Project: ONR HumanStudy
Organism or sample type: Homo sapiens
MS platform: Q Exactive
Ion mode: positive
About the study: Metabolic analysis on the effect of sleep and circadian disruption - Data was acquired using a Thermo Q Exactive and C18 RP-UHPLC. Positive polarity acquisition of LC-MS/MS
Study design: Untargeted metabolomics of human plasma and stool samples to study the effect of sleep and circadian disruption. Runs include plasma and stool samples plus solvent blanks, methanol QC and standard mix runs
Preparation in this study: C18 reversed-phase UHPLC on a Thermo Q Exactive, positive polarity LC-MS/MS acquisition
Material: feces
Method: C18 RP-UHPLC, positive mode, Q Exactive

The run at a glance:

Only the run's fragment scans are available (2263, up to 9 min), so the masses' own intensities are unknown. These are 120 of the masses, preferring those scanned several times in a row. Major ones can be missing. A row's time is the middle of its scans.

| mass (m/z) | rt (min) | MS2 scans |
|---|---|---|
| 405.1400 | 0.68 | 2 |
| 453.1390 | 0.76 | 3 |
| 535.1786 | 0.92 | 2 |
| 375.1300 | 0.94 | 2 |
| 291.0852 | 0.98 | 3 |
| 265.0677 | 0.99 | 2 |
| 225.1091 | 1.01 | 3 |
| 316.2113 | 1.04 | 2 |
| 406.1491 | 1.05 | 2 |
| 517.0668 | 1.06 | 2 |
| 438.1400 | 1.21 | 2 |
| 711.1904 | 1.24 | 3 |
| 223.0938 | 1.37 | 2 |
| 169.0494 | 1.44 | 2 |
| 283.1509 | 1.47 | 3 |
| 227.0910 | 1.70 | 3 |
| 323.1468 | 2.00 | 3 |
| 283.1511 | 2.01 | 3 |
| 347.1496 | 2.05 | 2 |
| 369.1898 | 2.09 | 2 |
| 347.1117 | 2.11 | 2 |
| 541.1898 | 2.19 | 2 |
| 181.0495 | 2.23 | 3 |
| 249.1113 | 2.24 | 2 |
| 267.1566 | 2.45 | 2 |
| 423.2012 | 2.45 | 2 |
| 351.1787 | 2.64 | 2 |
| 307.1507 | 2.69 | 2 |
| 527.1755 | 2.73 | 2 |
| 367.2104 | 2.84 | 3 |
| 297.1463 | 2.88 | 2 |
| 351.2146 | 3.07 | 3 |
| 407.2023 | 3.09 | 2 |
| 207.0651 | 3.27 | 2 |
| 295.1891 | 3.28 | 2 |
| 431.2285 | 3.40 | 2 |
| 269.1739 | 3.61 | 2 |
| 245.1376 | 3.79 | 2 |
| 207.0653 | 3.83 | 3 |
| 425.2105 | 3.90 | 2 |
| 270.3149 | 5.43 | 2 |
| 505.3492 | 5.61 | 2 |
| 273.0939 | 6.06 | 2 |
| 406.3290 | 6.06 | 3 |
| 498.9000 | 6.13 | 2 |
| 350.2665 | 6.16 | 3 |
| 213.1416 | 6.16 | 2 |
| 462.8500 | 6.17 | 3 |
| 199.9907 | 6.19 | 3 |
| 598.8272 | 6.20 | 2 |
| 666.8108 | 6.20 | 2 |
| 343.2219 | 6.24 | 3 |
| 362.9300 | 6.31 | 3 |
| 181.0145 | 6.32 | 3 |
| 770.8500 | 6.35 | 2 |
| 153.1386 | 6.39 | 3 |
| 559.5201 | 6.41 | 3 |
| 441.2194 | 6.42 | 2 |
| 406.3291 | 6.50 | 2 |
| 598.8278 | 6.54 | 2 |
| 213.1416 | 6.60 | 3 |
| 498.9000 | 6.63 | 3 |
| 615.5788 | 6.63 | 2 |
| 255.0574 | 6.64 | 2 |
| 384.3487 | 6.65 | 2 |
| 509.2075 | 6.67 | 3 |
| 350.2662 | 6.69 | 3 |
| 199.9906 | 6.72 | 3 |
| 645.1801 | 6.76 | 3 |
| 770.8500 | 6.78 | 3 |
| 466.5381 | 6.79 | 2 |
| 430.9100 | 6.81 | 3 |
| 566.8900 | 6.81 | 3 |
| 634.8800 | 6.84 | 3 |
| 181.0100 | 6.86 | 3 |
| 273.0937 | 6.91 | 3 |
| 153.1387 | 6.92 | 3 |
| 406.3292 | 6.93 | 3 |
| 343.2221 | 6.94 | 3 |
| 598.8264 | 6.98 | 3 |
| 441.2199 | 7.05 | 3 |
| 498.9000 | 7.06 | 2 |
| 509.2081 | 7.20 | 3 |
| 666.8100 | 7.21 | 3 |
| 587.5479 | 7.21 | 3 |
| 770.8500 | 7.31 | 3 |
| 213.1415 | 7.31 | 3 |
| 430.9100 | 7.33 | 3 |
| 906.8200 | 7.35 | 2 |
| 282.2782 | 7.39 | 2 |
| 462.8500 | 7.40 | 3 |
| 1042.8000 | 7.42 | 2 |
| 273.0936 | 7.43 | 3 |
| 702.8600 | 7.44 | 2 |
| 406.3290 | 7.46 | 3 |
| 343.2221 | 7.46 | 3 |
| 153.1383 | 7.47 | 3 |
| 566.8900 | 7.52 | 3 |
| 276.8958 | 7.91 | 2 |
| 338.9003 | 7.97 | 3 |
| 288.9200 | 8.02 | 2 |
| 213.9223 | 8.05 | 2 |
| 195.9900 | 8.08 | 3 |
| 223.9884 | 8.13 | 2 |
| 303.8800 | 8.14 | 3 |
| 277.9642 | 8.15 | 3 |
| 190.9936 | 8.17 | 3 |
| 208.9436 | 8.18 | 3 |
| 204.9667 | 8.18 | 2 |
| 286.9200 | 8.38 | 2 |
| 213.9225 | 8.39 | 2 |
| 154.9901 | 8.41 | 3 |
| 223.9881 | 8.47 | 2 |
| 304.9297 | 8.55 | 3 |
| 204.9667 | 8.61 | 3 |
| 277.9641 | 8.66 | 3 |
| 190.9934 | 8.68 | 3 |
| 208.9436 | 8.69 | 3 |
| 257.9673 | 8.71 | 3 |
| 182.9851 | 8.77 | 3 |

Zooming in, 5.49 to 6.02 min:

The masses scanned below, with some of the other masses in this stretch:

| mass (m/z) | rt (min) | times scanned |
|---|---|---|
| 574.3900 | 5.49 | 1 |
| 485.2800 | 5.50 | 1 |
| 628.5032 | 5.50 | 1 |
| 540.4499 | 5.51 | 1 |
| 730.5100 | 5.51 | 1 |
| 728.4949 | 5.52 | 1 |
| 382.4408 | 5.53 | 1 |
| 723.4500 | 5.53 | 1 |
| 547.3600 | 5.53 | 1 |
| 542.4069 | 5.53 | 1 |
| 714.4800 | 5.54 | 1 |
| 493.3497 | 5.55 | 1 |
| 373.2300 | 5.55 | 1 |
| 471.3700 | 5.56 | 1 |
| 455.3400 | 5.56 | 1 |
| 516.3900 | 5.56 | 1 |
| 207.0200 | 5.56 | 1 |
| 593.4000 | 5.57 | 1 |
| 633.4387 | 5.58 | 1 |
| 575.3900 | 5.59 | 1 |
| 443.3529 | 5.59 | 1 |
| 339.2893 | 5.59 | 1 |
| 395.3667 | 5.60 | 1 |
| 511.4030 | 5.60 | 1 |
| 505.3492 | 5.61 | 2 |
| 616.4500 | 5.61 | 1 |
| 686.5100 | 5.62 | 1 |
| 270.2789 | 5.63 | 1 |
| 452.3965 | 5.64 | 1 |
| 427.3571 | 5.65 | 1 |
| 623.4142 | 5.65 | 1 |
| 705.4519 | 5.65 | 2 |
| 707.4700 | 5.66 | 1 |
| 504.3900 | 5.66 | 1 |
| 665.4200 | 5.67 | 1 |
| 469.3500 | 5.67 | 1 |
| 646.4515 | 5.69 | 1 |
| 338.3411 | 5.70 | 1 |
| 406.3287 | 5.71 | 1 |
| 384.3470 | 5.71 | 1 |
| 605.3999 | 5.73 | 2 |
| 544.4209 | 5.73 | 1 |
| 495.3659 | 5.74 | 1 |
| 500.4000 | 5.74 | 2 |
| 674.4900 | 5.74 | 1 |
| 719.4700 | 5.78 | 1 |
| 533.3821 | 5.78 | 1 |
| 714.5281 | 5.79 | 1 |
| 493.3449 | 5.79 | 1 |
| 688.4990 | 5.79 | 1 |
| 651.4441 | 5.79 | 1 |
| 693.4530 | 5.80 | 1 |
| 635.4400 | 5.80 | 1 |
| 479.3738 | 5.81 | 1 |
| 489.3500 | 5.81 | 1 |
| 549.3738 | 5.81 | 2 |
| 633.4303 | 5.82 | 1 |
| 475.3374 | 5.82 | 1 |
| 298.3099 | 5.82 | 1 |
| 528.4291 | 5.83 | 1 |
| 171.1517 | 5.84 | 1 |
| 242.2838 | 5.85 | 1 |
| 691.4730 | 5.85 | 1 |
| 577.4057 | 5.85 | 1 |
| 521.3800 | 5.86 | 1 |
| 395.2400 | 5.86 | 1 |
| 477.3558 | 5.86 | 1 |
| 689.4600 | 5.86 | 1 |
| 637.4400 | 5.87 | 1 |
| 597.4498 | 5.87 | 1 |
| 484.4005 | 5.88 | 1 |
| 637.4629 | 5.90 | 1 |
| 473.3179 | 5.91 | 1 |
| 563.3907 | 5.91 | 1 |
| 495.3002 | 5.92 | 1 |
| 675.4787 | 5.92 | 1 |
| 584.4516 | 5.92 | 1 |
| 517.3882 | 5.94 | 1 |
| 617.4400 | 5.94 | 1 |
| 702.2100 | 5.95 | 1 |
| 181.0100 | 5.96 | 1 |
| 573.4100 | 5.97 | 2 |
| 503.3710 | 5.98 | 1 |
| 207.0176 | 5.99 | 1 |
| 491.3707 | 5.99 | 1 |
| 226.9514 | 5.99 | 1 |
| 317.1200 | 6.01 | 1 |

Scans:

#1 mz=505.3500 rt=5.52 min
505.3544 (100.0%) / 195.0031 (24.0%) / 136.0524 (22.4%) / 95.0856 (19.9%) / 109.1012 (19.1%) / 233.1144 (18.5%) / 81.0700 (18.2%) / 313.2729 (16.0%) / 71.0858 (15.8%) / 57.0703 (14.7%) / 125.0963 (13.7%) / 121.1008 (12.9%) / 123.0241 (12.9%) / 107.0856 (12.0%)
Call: By mass alone: 125.0963 C8H13O+, 121.1008 C9H13+, 109.1012 C8H13+, 107.0856 C8H11+, 95.0856 C7H11+, 81.0700 C6H9+, 71.0858 C5H11+, 57.0703 C4H9+.

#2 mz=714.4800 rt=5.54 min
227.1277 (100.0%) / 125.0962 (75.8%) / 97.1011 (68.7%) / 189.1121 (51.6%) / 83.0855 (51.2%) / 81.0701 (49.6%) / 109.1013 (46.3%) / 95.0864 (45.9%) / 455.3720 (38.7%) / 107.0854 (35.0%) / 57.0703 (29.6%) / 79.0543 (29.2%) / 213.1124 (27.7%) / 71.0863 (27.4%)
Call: By mass alone: 109.1013 C8H13+, 107.0854 C8H11+, 97.1011 C7H13+, 95.0864 C7H11+, 83.0855 C6H11+, 81.0701 C6H9+, 79.0543 C6H7+, 71.0863 C5H11+, 57.0703 C4H9+. Tentative formulas, best first: C38H68NO11+, score 0.17.

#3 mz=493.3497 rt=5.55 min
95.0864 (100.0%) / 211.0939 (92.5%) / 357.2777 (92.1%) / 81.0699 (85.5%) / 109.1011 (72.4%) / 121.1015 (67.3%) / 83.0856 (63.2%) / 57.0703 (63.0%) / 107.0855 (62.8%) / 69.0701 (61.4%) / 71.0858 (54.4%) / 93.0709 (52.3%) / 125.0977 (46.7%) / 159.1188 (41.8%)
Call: By mass alone: 121.1015 C9H13+, 109.1011 C8H13+, 107.0855 C8H11+, 95.0864 C7H11+, 83.0856 C6H11+, 81.0699 C6H9+, 71.0858 C5H11+, 69.0701 C5H9+, 57.0703 C4H9+.

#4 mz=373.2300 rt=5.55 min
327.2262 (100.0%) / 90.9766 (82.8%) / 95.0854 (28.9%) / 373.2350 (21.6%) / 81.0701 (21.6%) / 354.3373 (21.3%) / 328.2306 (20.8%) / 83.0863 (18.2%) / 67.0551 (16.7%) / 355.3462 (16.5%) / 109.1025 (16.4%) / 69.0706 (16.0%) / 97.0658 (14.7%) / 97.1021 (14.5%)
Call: Mass differences fit CH2O2 to 327.2262. By mass alone: 97.1021 C7H13+, 95.0854 C7H11+, 83.0863 C6H11+, 81.0701 C6H9+, 69.0706 C5H9+, 67.0551 C5H7+.

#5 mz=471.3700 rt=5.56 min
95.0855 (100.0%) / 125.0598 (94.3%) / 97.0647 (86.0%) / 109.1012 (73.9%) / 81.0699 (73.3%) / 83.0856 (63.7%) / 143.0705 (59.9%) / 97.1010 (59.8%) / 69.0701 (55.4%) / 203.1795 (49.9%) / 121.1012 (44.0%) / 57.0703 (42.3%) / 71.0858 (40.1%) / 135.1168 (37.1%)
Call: By mass alone: 143.0705 C7H11O3+, 135.1168 C10H15+, 121.1012 C9H13+, 109.1012 C8H13+, 97.1010 C7H13+, 95.0855 C7H11+, 83.0856 C6H11+, 81.0699 C6H9+, 71.0858 C5H11+, 69.0701 C5H9+, 57.0703 C4H9+. Tentative formulas, best first: C27H51O6+, score 0.24.

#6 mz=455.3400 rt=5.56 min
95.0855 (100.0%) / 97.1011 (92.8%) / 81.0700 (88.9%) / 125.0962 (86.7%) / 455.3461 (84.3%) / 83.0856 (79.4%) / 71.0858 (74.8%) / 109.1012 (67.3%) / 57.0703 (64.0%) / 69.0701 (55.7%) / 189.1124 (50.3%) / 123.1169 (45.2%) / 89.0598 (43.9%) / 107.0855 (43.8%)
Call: By mass alone: 123.1169 C9H15+, 109.1012 C8H13+, 107.0855 C8H11+, 97.1011 C7H13+, 95.0855 C7H11+, 89.0598 C4H9O2+, 83.0856 C6H11+, 81.0700 C6H9+, 71.0858 C5H11+, 69.0701 C5H9+, 57.0703 C4H9+.

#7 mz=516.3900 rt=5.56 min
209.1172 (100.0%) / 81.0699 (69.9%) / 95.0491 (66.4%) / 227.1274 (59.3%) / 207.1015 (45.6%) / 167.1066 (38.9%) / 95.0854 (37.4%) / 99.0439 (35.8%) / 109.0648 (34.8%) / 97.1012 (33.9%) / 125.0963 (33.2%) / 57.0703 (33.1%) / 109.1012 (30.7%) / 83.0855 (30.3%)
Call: Ion formula C28H54NO7+; adduct and structure open. (p = 0.97).
Annotated peaks: m/z 57.0703 C4H9+ | m/z 81.0699 C6H9+ | m/z 83.0855 C6H11+ | m/z 95.0491 C6H7O+ | m/z 95.0854 C7H11+ | m/z 97.1012 C7H13+ | m/z 99.0439 C5H7O2+ | m/z 109.0648 C7H9O+ | m/z 109.1012 C8H13+ | m/z 125.0963 C8H13O+ | m/z 167.1066 C10H15O2+ | m/z 207.1015 C12H15O3+ | m/z 209.1172 C12H17O3+ | m/z 227.1274 C12H19O4+

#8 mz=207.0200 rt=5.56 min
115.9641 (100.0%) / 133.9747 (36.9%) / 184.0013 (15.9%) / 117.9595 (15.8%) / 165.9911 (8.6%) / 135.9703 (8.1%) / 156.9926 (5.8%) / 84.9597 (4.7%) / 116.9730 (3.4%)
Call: Reads as inorganic or metal-containing ion. This scan alone may not settle the call. (p = 0.77)

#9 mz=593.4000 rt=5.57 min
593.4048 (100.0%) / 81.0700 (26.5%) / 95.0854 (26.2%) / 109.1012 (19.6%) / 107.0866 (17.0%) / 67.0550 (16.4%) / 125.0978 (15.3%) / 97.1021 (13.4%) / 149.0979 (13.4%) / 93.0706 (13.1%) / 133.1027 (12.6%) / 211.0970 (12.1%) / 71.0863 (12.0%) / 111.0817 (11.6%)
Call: By mass alone: 109.1012 C8H13+, 97.1021 C7H13+, 95.0854 C7H11+, 93.0706 C7H9+, 81.0700 C6H9+, 71.0863 C5H11+, 67.0550 C5H7+.

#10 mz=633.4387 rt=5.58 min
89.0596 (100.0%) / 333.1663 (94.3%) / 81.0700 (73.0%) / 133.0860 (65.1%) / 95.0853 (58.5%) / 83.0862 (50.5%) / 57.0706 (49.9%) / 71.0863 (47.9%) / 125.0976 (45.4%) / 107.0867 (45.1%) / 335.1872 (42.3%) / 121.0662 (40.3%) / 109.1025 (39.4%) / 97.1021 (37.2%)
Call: By mass alone: 97.1021 C7H13+, 95.0853 C7H11+, 89.0596 C4H9O2+, 83.0862 C6H11+, 81.0700 C6H9+, 71.0863 C5H11+, 57.0706 C4H9+.

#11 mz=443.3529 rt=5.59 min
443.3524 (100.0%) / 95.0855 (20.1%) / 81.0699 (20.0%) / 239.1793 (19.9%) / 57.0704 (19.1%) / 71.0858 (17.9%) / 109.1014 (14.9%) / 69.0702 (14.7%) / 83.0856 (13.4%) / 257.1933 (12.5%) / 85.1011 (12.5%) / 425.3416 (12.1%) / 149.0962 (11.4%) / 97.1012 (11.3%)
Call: Ion C29H47O3+, likely [M+H]+ of C29H46O3; structure open. (p = 0.77).
Annotated peaks: m/z 57.0704 C4H9+ | m/z 69.0702 C5H9+ | m/z 71.0858 C5H11+ | m/z 81.0699 C6H9+ | m/z 83.0856 C6H11+ | m/z 85.1011 C6H13+ | m/z 95.0855 C7H11+ | m/z 97.1012 C7H13+ | m/z 109.1014 C8H13+ | m/z 149.0962 C10H13O+ | m/z 239.1793 C18H23+ | m/z 425.3416 C29H45O2+ (H2O lost) | m/z 443.3524 C29H47O3+ precursor

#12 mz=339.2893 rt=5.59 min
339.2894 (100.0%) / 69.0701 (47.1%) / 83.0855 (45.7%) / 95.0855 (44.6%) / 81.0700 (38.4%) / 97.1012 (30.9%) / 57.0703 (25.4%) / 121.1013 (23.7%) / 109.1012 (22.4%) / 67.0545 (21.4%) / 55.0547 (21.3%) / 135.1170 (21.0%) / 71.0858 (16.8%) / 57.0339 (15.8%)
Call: Ion formula C21H39O3+; adduct and structure open. (p = 1.00).
Annotated peaks: m/z 55.0547 C4H7+ | m/z 57.0339 C3H5O+ | m/z 57.0703 C4H9+ | m/z 67.0545 C5H7+ | m/z 69.0701 C5H9+ | m/z 71.0858 C5H11+ | m/z 81.0700 C6H9+ | m/z 83.0855 C6H11+ | m/z 95.0855 C7H11+ | m/z 97.1012 C7H13+ | m/z 109.1012 C8H13+ | m/z 121.1013 C9H13+ | m/z 135.1170 C10H15+ | m/z 339.2894 C21H39O3+ precursor

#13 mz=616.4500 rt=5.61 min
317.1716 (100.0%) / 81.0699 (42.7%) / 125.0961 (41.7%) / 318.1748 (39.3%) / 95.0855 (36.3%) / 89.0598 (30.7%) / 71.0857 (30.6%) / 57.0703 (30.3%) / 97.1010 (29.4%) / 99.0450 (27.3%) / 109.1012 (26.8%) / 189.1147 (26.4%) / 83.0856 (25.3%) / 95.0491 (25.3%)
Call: By mass alone: 109.1012 C8H13+, 99.0450 C5H7O2+, 97.1010 C7H13+, 95.0855 C7H11+, 89.0598 C4H9O2+, 83.0856 C6H11+, 81.0699 C6H9+, 71.0857 C5H11+, 57.0703 C4H9+.

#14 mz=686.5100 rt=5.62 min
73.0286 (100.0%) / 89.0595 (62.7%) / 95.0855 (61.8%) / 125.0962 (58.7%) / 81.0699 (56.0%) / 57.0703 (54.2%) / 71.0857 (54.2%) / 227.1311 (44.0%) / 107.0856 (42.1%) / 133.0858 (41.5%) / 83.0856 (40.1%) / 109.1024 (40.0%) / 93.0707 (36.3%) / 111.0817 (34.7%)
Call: By mass alone: 107.0856 C8H11+, 95.0855 C7H11+, 93.0707 C7H9+, 89.0595 C4H9O2+, 83.0856 C6H11+, 81.0699 C6H9+, 73.0286 C3H5O2+, 71.0857 C5H11+, 57.0703 C4H9+.

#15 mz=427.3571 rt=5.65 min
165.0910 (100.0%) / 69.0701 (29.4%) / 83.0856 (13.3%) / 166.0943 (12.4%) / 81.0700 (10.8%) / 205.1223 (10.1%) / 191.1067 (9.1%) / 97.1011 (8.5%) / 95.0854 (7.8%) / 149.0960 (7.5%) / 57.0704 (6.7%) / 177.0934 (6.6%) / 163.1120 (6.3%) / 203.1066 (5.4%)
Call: Ion C29H47O2+, likely [M+H]+ of C29H46O2; structure open. (p = 0.84). Likely class: Prenol lipids.
Chance of each structure for C29H46O2 [M+H]+: 49% CC(C)=CCCC(C)=CCCC(C)CCCC1(C)CCc2c(C)c(O)c(C)c(C)c2O1 | 51% other
Annotated peaks: m/z 57.0704 C4H9+ | m/z 69.0701 C5H9+ | m/z 81.0700 C6H9+ | m/z 83.0856 C6H11+ | m/z 95.0854 C7H11+ | m/z 97.1011 C7H13+ | m/z 149.0960 C10H13O+ | m/z 163.1120 C11H15O+ | m/z 165.0910 C10H13O2+ | m/z 191.1067 C12H15O2+ | m/z 203.1066 C13H15O2+ | m/z 205.1223 C13H17O2+

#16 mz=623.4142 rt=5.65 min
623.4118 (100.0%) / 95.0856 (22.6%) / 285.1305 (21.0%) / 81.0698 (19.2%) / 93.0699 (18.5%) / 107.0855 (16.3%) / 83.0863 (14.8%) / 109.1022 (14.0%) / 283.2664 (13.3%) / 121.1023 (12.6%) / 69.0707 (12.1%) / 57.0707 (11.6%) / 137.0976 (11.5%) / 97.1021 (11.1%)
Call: By mass alone: 107.0855 C8H11+, 97.1021 C7H13+, 95.0856 C7H11+, 93.0699 C7H9+, 83.0863 C6H11+, 81.0698 C6H9+, 69.0707 C5H9+, 57.0707 C4H9+.

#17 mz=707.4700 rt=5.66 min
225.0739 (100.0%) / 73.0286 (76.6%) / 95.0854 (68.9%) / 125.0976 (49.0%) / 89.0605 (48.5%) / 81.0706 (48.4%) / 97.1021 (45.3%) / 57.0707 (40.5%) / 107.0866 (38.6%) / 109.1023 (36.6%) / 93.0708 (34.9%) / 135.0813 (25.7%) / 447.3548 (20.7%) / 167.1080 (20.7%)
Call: Ion formula probably C35H72KO11+. This ion alone may not settle the call. (p = 0.55).
Annotated peaks: m/z 57.0707 C4H9+ | m/z 73.0286 C3H5O2+ | m/z 81.0706 C6H9+ | m/z 89.0605 C4H9O2+ | m/z 93.0708 C7H9+ | m/z 95.0854 C7H11+ | m/z 97.1021 C7H13+ | m/z 135.0813 C9H11O+

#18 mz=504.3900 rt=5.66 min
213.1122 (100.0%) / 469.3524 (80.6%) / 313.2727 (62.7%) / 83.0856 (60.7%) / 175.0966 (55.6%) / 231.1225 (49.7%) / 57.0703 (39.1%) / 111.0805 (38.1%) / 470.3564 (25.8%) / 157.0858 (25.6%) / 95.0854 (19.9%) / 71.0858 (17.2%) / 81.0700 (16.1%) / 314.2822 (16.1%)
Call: Ion C27H54NO7+, likely [M+NH4]+ of C27H50O7; structure open. (p = 1.00). Likely class: Glycerolipids.
Annotated peaks: m/z 57.0703 C4H9+ | m/z 71.0858 C5H11+ | m/z 81.0700 C6H9+ | m/z 83.0856 C6H11+ | m/z 95.0854 C7H11+ | m/z 111.0805 C7H11O+ | m/z 157.0858 C8H13O3+ | m/z 175.0966 C8H15O4+ | m/z 213.1122 C11H17O4+ | m/z 231.1225 C11H19O5+ | m/z 313.2727 C19H37O3+ | m/z 469.3524 C27H49O6+ (H2O + NH3 lost)

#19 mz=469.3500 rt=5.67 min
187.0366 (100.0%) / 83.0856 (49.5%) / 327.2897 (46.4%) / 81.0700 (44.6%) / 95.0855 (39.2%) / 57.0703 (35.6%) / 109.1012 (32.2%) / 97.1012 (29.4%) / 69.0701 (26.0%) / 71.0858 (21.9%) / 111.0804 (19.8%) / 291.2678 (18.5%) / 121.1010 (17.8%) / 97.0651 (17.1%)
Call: Comes out with scan 18, and together they fit one molecule, C27H50O7, as [M+NH4]+ there and [M+H-H2O]+ here. The ion is then C27H49O6+.
Annotated peaks: m/z 57.0703 C4H9+ | m/z 69.0701 C5H9+ | m/z 71.0858 C5H11+ | m/z 81.0700 C6H9+ | m/z 83.0856 C6H11+ | m/z 95.0855 C7H11+ | m/z 97.0651 C6H9O+ | m/z 97.1012 C7H13+ | m/z 109.1012 C8H13+ | m/z 111.0804 C7H11O+ | m/z 121.1010 C9H13+ | m/z 291.2678 C20H35O+ | m/z 327.2897 C20H39O3+

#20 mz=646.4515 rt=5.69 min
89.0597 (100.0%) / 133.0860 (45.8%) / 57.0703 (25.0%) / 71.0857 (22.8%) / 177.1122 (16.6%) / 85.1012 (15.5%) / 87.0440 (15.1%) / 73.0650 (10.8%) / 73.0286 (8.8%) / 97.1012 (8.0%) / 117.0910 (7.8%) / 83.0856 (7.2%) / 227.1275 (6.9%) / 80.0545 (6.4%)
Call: Ion formula probably C34H64NO10+.
Annotated peaks: m/z 57.0703 C4H9+ | m/z 71.0857 C5H11+ | m/z 73.0286 C3H5O2+ | m/z 73.0650 C4H9O+ | m/z 83.0856 C6H11+ | m/z 85.1012 C6H13+ | m/z 87.0440 C4H7O2+ | m/z 97.1012 C7H13+ | m/z 117.0910 C6H13O2+ | m/z 227.1275 C12H19O4+

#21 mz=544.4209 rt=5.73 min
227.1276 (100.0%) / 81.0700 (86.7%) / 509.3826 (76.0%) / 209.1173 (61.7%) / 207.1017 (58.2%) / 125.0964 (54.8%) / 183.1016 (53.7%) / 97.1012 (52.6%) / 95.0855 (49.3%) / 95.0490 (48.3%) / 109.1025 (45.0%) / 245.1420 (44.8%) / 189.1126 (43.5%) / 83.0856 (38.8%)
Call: Ion formula C30H58NO7+; adduct and structure open. (p = 0.95).
Annotated peaks: m/z 81.0700 C6H9+ | m/z 83.0856 C6H11+ | m/z 95.0490 C6H7O+ | m/z 95.0855 C7H11+ | m/z 97.1012 C7H13+ | m/z 125.0964 C8H13O+ | m/z 183.1016 C10H15O3+ | m/z 189.1126 C9H17O4+ | m/z 207.1017 C12H15O3+ | m/z 209.1173 C12H17O3+ | m/z 227.1276 C12H19O4+ | m/z 245.1420 C15H19NO2+• | m/z 509.3826 C30H53O6+ (H2O + NH3 lost)

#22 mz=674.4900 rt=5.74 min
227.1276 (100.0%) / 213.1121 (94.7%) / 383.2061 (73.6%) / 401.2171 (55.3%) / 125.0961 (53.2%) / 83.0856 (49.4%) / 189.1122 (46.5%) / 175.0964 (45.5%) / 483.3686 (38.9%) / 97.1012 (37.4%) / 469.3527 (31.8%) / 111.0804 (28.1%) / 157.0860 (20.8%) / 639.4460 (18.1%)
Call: By mass alone: 97.1012 C7H13+, 83.0856 C6H11+.

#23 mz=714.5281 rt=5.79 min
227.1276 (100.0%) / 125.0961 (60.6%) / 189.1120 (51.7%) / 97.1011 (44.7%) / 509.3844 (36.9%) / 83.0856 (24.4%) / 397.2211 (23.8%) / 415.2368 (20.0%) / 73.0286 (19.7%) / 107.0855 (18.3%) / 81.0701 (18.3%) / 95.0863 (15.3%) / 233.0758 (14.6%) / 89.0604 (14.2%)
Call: By mass alone: 107.0855 C8H11+, 97.1011 C7H13+, 95.0863 C7H11+, 89.0604 C4H9O2+, 83.0856 C6H11+, 81.0701 C6H9+, 73.0286 C3H5O2+.

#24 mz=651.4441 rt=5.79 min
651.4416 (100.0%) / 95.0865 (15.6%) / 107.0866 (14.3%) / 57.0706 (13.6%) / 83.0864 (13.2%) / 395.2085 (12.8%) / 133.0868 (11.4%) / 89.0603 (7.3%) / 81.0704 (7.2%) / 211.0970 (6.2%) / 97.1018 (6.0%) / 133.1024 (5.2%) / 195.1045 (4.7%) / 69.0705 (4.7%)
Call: Ion formula probably C35H64NaO9+.
Annotated peaks: m/z 57.0706 C4H9+ | m/z 69.0705 C5H9+ | m/z 81.0704 C6H9+ | m/z 83.0864 C6H11+ | m/z 95.0865 C7H11+ | m/z 97.1018 C7H13+ | m/z 211.0970 C11H15O4+ | m/z 651.4416 C35H64NaO9+ precursor

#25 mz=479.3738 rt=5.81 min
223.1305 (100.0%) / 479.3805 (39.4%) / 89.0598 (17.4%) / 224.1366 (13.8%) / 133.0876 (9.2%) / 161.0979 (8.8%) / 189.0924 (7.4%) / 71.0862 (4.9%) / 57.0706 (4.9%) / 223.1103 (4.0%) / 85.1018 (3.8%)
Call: Ion formula probably C27H52NaO5+. (p = 0.78).
Annotated peaks: m/z 57.0706 C4H9+ | m/z 71.0862 C5H11+ | m/z 223.1305 C11H20NaO3+

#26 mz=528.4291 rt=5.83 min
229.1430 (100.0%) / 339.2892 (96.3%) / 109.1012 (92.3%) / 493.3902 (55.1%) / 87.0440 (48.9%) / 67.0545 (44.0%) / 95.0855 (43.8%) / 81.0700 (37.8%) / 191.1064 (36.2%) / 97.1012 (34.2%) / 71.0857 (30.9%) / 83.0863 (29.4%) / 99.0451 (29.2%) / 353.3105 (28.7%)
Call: Ion formula C30H58NO6+; adduct and structure open. (p = 1.00). Likely class: Glycerolipids.
Annotated peaks: m/z 67.0545 C5H7+ | m/z 71.0857 C5H11+ | m/z 81.0700 C6H9+ | m/z 83.0863 C6H11+ | m/z 87.0440 C4H7O2+ | m/z 95.0855 C7H11+ | m/z 97.1012 C7H13+ | m/z 109.1012 C8H13+ | m/z 191.1064 C12H15O2+ | m/z 229.1430 C12H21O4+ | m/z 339.2892 C21H39O3+ | m/z 493.3902 C30H53O5+ (H2O + NH3 lost)

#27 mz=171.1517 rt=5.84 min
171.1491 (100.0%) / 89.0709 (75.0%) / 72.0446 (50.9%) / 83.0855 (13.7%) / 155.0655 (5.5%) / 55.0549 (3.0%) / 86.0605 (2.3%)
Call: No confident match or formula.

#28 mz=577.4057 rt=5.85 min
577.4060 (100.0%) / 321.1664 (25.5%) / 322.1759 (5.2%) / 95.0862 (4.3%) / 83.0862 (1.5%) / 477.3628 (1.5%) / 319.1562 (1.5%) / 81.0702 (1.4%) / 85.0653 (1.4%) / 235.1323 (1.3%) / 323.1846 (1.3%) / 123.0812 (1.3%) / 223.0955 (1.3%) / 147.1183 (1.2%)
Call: Ion C32H58NaO7+, likely [M+Na]+ of C32H58O7; structure open. (p = 0.93).
Annotated peaks: m/z 81.0702 C6H9+ | m/z 83.0862 C6H11+ | m/z 85.0653 C5H9O+ | m/z 95.0862 C7H11+ | m/z 123.0812 C8H11O+ | m/z 223.0955 C12H15O4+ | m/z 235.1323 C14H19O3+ | m/z 321.1664 C16H26NaO5+ | m/z 577.4060 C32H58NaO7+ precursor

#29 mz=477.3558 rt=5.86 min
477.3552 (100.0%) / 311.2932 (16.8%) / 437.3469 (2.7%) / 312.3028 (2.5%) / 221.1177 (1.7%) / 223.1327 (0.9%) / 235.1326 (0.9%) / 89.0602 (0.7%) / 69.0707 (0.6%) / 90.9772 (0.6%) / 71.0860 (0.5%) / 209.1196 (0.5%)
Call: Tentative formulas, best first: C29H49O5+, score 0.73. Assuming C29H49O5+: assigned product ions: 311.2932 C20H39O2+, 235.1326 C14H19O3+, 223.1327 C13H19O3+, 221.1177 C13H17O3+.

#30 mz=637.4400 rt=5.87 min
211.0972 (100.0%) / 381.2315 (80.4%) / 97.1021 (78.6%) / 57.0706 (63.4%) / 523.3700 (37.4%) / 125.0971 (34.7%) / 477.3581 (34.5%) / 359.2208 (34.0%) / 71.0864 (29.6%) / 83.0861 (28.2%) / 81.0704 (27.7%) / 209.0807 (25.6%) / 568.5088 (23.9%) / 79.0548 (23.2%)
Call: By mass alone: 97.1021 C7H13+, 83.0861 C6H11+, 81.0704 C6H9+, 79.0548 C6H7+, 71.0864 C5H11+, 57.0706 C4H9+.

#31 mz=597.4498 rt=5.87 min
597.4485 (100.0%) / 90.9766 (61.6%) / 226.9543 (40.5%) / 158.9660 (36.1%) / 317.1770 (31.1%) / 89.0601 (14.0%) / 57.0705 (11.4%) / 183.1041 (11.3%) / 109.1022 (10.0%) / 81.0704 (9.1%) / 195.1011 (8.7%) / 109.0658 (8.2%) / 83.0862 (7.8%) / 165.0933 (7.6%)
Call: Ion formula probably C36H62NaO5+. This ion alone may not settle the call.

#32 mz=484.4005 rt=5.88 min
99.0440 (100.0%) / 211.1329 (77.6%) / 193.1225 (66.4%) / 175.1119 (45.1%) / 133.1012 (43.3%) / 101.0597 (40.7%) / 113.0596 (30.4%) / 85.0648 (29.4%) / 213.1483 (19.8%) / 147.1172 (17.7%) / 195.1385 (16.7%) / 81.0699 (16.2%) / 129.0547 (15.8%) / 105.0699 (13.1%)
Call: Ion C28H54NO5+, likely [M+NH4]+ of C28H50O5; structure open. (p = 0.95).
Annotated peaks: m/z 81.0699 C6H9+ | m/z 85.0648 C5H9O+ | m/z 99.0440 C5H7O2+ | m/z 101.0597 C5H9O2+ | m/z 105.0699 C8H9+ | m/z 113.0596 C6H9O2+ | m/z 129.0547 C6H9O3+ | m/z 133.1012 C10H13+ | m/z 147.1172 C11H15+ | m/z 175.1119 C12H15O+ | m/z 193.1225 C12H17O2+ | m/z 195.1385 C12H19O2+ | m/z 211.1329 C12H19O3+ | m/z 213.1483 C12H21O3+

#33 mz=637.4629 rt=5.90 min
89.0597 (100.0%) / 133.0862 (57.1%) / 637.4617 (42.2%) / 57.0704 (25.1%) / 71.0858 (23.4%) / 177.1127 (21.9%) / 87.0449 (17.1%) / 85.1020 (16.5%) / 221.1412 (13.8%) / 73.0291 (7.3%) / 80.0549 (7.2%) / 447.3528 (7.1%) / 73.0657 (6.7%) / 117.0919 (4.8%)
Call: By mass alone: 133.0862 C6H13O3+, 89.0597 C4H9O2+, 87.0449 C4H7O2+, 85.1020 C6H13+, 73.0657 C4H9O+, 73.0291 C3H5O2+, 71.0858 C5H11+, 57.0704 C4H9+.

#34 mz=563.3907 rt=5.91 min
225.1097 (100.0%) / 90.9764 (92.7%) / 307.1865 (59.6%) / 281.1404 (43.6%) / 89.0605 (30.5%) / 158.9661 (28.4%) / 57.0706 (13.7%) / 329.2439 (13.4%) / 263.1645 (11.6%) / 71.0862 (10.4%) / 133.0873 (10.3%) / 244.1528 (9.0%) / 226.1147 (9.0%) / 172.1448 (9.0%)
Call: By mass alone: 89.0605 C4H9O2+, 71.0862 C5H11+, 57.0706 C4H9+.

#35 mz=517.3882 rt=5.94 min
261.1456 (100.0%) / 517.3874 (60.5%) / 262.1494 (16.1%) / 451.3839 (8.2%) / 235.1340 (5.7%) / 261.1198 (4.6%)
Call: Ion C30H54NaO5+, likely [M+Na]+ of C30H54O5; structure open. (p = 0.97).
Annotated peaks: m/z 235.1340 C14H19O3+ | m/z 261.1456 C14H22NaO3+ | m/z 517.3874 C30H54NaO5+ precursor

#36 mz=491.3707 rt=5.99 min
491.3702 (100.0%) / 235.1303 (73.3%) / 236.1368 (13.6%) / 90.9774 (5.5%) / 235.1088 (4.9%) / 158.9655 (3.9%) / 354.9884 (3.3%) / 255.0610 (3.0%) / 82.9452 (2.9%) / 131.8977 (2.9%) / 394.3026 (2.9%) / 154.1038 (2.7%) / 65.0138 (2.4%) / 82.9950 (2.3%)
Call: Ion C28H52NaO5+, likely [M+Na]+ of C28H52O5; structure open. (p = 0.96).
Annotated peaks: m/z 235.1303 C12H20NaO3+ | m/z 491.3702 C28H52NaO5+ precursor

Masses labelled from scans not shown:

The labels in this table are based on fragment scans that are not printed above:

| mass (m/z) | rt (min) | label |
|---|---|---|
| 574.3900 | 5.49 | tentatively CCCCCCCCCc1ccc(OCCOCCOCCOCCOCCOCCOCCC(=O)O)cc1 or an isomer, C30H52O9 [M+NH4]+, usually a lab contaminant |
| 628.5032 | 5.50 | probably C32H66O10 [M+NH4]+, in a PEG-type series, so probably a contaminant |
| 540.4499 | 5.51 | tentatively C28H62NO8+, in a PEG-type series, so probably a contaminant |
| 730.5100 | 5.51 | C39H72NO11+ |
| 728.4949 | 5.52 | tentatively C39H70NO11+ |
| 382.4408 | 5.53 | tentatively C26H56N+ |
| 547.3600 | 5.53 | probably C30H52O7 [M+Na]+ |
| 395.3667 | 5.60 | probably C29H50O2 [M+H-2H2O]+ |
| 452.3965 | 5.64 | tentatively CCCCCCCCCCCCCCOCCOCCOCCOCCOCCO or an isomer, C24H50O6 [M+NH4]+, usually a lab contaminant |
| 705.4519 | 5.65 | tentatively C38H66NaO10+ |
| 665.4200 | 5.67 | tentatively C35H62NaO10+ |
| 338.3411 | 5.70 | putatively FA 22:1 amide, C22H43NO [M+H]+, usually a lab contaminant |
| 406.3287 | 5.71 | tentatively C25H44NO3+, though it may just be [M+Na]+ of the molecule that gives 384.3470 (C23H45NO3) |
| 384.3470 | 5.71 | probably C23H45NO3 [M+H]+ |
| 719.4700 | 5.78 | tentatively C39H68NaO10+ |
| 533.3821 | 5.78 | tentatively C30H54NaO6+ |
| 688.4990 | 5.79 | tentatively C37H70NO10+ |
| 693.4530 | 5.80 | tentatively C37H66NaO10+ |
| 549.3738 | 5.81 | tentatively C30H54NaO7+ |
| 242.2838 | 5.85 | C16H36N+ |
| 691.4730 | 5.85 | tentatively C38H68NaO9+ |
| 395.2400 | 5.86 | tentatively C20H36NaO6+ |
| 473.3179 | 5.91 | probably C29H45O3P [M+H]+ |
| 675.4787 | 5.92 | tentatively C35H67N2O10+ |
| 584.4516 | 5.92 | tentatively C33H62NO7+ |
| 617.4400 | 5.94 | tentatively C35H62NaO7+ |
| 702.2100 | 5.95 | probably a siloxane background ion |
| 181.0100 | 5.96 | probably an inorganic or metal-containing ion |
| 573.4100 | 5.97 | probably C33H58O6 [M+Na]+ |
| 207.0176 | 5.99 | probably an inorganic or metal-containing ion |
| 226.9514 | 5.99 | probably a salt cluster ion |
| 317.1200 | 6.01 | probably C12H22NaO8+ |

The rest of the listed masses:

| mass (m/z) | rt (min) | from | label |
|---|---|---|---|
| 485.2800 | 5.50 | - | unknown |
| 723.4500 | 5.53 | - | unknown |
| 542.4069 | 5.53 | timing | probably [M+NH4]+ of the molecule that gives 547.3600 (C30H52O7) |
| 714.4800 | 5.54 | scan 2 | unknown |
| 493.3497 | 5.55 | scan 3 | unknown |
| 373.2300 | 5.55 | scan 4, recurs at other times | unknown (perhaps background, or a peak's tail) |
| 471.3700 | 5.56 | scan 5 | unknown |
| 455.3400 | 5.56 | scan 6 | unknown |
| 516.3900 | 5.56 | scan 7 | C28H54NO7+ |
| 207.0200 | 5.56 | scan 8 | probably an inorganic or metal-containing ion |
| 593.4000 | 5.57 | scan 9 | unknown |
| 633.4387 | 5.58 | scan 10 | unknown |
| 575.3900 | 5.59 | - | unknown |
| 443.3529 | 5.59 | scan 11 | probably C29H46O3 [M+H]+ |
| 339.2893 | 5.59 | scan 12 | C21H39O3+ |
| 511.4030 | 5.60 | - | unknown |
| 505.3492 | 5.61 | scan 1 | unknown |
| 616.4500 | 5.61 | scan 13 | unknown |
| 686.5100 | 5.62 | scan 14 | unknown |
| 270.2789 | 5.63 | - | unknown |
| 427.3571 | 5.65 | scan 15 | probably C29H46O2 [M+H]+ |
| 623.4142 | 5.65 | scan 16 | unknown |
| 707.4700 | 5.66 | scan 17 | tentatively C35H72KO11+ |
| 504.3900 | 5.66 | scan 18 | probably C27H50O7 [M+NH4]+ |
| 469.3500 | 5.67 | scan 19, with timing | probably [M+H-H2O]+ of the molecule that gives 504.3900 (C27H50O7) |
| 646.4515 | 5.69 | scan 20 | tentatively C34H64NO10+ |
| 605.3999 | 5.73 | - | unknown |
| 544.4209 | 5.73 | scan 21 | C30H58NO7+ |
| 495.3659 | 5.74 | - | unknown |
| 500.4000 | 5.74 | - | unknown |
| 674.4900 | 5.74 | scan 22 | unknown |
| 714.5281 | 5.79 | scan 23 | unknown |
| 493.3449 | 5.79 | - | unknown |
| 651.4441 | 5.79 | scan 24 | tentatively C35H64NaO9+ |
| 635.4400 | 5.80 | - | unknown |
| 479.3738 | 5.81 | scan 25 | tentatively C27H52NaO5+ |
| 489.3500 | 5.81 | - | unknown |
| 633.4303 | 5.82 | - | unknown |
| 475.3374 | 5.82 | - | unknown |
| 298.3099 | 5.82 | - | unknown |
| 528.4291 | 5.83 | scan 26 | C30H58NO6+ |
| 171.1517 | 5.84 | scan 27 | unknown |
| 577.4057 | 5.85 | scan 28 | probably C32H58O7 [M+Na]+ |
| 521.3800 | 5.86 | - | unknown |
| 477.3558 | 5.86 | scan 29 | unknown |
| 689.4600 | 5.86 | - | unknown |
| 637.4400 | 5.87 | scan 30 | unknown |
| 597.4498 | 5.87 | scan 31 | tentatively C36H62NaO5+ |
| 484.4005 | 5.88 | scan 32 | probably C28H50O5 [M+NH4]+ |
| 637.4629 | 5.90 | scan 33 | unknown |
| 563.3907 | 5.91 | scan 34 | unknown |
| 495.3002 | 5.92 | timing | probably [M+Na]+ of the molecule that gives 473.3179 (C29H45O3P) |
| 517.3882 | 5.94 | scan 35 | probably C30H54O5 [M+Na]+ |
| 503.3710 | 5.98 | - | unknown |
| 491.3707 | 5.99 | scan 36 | probably C28H52O5 [M+Na]+ |

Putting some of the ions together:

- At 5.53 min, 2 masses probably come from one molecule, C30H52O7: 547.3600 [M+Na]+ and 542.4069 [M+NH4]+.
- At 5.66 min, 2 masses probably come from one molecule, C27H50O7: 504.3900 [M+NH4]+ and 469.3500 [M+H-H2O]+.
- At 5.91 min, 2 masses probably come from one molecule, C29H45O3P: 473.3179 [M+H]+ and 495.3002 [M+Na]+.